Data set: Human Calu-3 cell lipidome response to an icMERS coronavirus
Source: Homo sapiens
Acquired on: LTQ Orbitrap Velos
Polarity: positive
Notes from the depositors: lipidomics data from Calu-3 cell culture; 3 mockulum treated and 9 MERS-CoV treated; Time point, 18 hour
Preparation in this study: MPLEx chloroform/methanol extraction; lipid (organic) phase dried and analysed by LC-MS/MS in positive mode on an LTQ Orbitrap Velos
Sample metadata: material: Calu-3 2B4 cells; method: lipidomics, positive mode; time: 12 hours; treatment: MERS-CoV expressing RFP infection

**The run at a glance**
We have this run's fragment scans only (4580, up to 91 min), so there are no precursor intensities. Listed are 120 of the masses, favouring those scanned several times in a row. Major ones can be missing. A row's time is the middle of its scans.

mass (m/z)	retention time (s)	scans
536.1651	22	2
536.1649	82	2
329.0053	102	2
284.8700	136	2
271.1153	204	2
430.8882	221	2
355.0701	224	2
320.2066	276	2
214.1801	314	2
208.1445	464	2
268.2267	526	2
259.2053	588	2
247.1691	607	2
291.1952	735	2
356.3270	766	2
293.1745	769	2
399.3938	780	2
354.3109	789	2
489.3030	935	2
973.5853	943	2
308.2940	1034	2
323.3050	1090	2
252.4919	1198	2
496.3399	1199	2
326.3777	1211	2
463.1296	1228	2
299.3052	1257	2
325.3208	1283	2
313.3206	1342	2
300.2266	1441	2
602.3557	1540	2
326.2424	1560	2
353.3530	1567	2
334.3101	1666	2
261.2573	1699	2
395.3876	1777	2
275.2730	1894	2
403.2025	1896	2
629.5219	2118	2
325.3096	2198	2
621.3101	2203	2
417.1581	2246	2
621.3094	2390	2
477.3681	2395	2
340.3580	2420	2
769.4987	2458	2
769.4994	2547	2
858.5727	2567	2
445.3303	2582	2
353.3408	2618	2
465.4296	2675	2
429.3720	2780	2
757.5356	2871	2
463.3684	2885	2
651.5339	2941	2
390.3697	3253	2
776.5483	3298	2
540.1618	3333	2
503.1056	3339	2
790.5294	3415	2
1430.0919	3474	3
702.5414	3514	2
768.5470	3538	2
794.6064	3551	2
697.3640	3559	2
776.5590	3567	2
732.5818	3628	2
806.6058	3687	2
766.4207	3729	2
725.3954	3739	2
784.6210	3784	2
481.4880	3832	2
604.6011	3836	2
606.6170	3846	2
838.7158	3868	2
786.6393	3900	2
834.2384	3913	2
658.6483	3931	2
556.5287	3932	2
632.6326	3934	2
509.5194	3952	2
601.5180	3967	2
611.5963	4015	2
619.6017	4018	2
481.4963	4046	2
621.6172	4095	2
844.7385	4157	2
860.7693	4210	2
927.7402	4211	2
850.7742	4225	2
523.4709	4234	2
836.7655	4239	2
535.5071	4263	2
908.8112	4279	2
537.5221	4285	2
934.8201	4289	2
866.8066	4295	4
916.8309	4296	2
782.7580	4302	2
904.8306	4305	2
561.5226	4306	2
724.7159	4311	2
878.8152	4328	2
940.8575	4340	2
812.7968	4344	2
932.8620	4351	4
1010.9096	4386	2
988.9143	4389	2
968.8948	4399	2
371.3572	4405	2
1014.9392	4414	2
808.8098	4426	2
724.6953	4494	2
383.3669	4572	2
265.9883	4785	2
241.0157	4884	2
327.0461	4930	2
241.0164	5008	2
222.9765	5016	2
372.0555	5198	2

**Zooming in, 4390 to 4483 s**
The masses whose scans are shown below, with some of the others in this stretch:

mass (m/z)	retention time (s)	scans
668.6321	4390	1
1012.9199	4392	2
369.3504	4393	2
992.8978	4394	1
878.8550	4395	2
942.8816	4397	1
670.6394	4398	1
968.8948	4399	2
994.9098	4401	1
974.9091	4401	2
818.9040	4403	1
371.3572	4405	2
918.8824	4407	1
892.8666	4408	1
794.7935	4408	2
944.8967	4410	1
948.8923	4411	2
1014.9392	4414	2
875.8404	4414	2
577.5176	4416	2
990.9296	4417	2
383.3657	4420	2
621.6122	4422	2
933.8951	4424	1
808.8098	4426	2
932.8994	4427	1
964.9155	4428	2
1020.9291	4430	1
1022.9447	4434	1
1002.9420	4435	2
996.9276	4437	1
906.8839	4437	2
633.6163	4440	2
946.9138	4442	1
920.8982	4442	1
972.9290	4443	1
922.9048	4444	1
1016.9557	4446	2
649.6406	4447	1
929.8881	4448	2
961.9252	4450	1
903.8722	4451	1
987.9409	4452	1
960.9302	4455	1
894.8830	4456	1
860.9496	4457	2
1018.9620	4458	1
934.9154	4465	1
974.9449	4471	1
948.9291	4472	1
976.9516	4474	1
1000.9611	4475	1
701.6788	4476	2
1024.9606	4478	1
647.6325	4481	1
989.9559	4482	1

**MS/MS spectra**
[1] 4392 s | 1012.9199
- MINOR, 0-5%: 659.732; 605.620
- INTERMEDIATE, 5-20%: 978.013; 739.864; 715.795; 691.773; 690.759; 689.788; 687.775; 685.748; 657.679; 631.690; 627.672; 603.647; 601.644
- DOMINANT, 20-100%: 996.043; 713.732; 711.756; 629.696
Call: Composition C65H122NO6+; not identified further. A better scan would help confirm this.

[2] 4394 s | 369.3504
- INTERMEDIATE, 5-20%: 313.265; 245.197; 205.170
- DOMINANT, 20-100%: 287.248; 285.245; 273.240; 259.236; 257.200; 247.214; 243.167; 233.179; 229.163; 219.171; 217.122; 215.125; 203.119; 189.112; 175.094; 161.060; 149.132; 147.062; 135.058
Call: Composition C27H45+; not identified further. A better scan would help confirm this. Some main peaks are unassigned, so the spectrum may be mixed.

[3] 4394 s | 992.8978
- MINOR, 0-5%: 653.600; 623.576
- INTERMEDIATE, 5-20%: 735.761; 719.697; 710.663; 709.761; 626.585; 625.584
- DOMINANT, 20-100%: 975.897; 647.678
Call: Best ion formula, uncertain: C65H118NO5+. A better scan would help confirm this.

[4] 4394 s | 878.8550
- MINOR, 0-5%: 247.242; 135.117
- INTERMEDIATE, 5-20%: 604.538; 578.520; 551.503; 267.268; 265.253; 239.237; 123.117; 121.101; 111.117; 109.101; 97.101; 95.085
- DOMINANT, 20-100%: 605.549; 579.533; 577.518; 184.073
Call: Low-mass fragments fit 123.117 C9H15+, 121.101 C9H13+, 111.117 C8H15+, 109.101 C8H13+, 97.101 C7H13+, 95.085 C7H11+.

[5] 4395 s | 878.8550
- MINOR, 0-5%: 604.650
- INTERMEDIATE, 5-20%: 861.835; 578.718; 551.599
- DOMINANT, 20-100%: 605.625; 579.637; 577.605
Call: Best ion formula, uncertain: C56H112NO5+. A better scan would help confirm this.

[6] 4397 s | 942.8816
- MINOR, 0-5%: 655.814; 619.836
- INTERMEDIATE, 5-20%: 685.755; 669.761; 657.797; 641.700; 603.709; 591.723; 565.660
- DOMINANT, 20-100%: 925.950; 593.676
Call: Best ion formula, uncertain: C61H116NO5+. A better scan would help confirm this. Some main peaks are unassigned, so the spectrum may be mixed.

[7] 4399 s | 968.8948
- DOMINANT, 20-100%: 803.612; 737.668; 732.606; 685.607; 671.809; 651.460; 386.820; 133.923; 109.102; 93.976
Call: Best ion formula, uncertain: C63H118NO5+. A better scan would help confirm this.

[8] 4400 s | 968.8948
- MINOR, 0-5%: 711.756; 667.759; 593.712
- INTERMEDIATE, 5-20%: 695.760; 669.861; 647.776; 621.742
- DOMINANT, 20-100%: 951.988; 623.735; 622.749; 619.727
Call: Best ion formula, uncertain: C63H118NO5+. A better scan would help confirm this.

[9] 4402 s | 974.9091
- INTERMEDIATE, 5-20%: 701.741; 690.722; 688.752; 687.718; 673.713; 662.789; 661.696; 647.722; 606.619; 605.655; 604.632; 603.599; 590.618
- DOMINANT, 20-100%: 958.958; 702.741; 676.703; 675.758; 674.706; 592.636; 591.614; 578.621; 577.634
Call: Best ion formula, uncertain: C62H120NO6+.

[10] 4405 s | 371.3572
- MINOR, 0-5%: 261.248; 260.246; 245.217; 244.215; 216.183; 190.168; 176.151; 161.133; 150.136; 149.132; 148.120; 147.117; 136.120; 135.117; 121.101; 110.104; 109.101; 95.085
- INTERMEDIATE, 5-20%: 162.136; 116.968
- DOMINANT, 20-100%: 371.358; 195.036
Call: Low-mass fragments fit 161.133 C12H17+, 149.132 C11H17+, 147.117 C11H15+, 135.117 C10H15+, 121.101 C9H13+, 109.101 C8H13+, 95.085 C7H11+.

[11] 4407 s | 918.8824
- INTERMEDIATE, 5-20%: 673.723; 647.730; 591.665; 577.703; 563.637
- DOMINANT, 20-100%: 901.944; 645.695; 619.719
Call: Best ion formula, uncertain: C59H116NO5+. A better scan would help confirm this.

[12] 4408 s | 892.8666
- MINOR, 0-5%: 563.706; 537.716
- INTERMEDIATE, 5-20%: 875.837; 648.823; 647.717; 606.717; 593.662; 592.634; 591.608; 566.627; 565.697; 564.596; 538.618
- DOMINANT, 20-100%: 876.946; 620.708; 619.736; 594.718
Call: Best ion formula, uncertain: C57H114NO5+.

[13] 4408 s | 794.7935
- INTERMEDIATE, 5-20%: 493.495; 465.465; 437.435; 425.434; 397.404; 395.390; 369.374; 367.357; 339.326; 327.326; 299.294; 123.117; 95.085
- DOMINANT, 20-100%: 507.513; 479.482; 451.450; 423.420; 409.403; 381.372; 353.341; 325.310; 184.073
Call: Low-mass fragments fit 123.117 C9H15+, 95.085 C7H11+.

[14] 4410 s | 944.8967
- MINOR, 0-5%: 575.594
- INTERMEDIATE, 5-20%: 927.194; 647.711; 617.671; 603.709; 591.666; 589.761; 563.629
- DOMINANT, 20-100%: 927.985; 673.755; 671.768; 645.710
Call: Best ion formula, uncertain: C61H118NO5+. A better scan would help confirm this.

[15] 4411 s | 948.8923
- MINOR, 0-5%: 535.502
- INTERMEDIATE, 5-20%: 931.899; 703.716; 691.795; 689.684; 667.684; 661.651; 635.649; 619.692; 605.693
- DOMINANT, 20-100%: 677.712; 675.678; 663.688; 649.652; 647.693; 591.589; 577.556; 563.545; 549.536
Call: Best ion formula, uncertain: C60H118NO6+.

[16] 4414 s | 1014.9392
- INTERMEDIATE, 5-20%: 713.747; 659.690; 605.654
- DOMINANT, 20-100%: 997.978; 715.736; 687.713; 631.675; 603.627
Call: Composition C65H124NO6+; not identified further. A better scan would help confirm this.

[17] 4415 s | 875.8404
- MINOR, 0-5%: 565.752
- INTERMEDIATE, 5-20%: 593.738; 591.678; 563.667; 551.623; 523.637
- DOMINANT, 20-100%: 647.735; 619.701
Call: Composition C57H111O5+; not identified further. A better scan would help confirm this.

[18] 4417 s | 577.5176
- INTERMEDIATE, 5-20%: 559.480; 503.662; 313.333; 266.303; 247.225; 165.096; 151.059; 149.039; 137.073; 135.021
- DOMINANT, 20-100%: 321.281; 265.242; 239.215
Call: Composition C37H69O4+; not identified further. A better scan would help confirm this. Some main peaks are unassigned, so the spectrum may be mixed.

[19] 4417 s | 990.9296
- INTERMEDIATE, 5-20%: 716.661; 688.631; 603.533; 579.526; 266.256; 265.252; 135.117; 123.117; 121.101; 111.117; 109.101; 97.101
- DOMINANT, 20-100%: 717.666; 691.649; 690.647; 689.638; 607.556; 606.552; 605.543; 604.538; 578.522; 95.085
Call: Best ion formula, uncertain: C63H122NO6+. The selected precursor is its M+2 isotope peak.

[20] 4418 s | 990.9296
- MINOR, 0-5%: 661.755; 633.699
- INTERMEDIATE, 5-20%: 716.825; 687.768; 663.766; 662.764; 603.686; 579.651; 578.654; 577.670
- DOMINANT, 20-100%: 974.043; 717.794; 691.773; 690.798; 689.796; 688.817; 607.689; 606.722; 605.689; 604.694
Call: Best ion formula, uncertain: C63H122NO6+. The selected precursor is its M+2 isotope peak.

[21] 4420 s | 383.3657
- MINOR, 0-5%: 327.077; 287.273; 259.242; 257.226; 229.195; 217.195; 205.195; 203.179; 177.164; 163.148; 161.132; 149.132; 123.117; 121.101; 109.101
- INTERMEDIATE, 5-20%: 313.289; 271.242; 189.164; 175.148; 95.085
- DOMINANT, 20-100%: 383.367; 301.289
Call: Composition C28H47+; not identified further. Likely class: Steroids and steroid derivatives.
Fragment ions:
  383.367 = C28H47+ precursor
  313.289 = C23H37+
  301.289 = C22H37+
  287.273 = C21H35+
  271.242 = C20H31+
  259.242 = C19H31+
  257.226 = C19H29+
  229.195 = C17H25+
  217.195 = C16H25+
  205.195 = C15H25+
  203.179 = C15H23+
  189.164 = C14H21+
  177.164 = C13H21+
  175.148 = C13H19+
  163.148 = C12H19+
  161.132 = C12H17+
  149.132 = C11H17+
  123.117 = C9H15+
  121.101 = C9H13+
  109.101 = C8H13+
  95.085 = C7H11+

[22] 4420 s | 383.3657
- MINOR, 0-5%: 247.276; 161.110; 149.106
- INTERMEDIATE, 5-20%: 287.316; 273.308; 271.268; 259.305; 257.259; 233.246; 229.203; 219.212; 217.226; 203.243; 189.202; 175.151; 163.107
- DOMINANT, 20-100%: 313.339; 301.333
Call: Composition C28H47+; not identified further. A better scan would help confirm this. Some main peaks are unassigned, so the spectrum may be mixed.

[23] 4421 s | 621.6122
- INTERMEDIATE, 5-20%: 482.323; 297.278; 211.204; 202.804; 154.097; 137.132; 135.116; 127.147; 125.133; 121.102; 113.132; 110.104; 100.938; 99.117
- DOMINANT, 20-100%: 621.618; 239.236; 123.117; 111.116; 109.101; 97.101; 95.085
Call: Low-mass fragments fit 154.097 C7H12N3O+, 135.116 C10H15+, 125.133 C9H17+, 123.117 C9H15+, 121.102 C9H13+, 113.132 C8H17+, 111.116 C8H15+, 109.101 C8H13+, 99.117 C7H15+, 97.101 C7H13+, 95.085 C7H11+.

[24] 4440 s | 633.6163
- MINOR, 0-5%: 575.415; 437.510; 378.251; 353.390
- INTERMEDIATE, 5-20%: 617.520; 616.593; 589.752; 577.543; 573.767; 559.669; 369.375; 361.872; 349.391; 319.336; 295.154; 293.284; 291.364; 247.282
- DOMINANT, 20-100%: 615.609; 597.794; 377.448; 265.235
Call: Best ion formula, uncertain: C42H81O3+.

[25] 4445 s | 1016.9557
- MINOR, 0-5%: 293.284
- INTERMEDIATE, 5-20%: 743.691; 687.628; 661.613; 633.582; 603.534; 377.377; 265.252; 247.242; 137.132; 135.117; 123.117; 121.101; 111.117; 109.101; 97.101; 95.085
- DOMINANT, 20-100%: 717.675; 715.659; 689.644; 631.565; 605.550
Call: Level 3: TG 62:2 | C65H122O6 | [M+NH4]+. Sum composition; the individual chains are not resolved.
Fragment ions:
  743.691 = C49H91O4+
  717.675 = C47H89O4+
  715.659 = C47H87O4+
  689.644 = C45H85O4+
  687.628 = C45H83O4+
  661.613 = C43H81O4+
  633.582 = C41H77O4+
  631.565 = C41H75O4+
  605.550 = C39H73O4+
  603.534 = C39H71O4+
  377.377 = C26H49O+
  293.284 = C20H37O+
  265.252 = C18H33O+
  247.242 = C18H31+
  137.132 = C10H17+
  135.117 = C10H15+
  123.117 = C9H15+
  121.101 = C9H13+
  111.117 = C8H15+
  109.101 = C8H13+
  97.101 = C7H13+
  95.085 = C7H11+

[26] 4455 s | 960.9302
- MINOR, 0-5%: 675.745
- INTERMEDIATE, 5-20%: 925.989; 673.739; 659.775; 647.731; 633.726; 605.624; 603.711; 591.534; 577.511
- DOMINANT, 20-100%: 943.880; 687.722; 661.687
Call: Best ion formula, uncertain: C62H122NO5+.

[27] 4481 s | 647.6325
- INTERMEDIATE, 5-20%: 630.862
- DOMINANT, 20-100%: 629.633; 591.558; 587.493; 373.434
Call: Likely inorganic or metal-containing ion.

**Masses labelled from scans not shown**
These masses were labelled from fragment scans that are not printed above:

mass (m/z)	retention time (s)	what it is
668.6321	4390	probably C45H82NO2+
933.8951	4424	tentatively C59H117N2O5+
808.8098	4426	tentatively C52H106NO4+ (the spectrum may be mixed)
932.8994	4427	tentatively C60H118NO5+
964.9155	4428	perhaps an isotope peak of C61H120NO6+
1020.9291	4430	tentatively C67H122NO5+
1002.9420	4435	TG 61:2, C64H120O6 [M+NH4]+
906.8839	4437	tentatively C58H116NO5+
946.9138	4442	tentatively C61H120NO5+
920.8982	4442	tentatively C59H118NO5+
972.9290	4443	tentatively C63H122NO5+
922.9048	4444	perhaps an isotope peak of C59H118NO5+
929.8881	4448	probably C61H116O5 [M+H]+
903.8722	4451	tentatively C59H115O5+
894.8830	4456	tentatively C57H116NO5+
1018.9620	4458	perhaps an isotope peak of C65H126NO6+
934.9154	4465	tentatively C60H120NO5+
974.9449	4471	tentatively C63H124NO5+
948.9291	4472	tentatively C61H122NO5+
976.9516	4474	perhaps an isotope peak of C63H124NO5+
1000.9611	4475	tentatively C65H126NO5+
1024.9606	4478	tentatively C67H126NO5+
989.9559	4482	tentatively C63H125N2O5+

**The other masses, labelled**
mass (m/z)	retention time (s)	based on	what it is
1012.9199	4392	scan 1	probably C65H122NO6+
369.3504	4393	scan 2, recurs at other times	probably C27H45+ (the spectrum may be mixed) (perhaps background, or a peak's tail)
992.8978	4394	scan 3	tentatively C65H118NO5+
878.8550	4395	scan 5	tentatively C56H112NO5+
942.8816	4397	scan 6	tentatively C61H116NO5+ (the spectrum may be mixed)
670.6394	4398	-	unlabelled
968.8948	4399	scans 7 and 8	tentatively C63H118NO5+
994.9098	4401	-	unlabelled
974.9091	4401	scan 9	tentatively C62H120NO6+
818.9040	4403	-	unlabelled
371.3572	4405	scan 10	unlabelled
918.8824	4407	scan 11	tentatively C59H116NO5+
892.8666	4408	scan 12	tentatively C57H114NO5+
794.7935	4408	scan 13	unlabelled
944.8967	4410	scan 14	tentatively C61H118NO5+
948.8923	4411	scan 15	tentatively C60H118NO6+
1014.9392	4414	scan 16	probably C65H124NO6+
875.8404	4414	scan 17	probably C57H111O5+
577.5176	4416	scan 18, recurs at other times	probably C37H69O4+ (the spectrum may be mixed) (perhaps background, or a peak's tail)
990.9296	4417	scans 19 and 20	perhaps an isotope peak of C63H122NO6+
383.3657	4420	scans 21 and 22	C28H47+
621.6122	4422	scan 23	unlabelled
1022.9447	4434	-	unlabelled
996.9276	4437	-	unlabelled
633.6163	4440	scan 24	tentatively C42H81O3+
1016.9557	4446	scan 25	TG 62:2, C65H122O6 [M+NH4]+
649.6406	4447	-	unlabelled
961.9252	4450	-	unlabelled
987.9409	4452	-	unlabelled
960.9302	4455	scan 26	tentatively C62H122NO5+
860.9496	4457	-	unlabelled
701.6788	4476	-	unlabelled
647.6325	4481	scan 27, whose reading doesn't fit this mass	unlabelled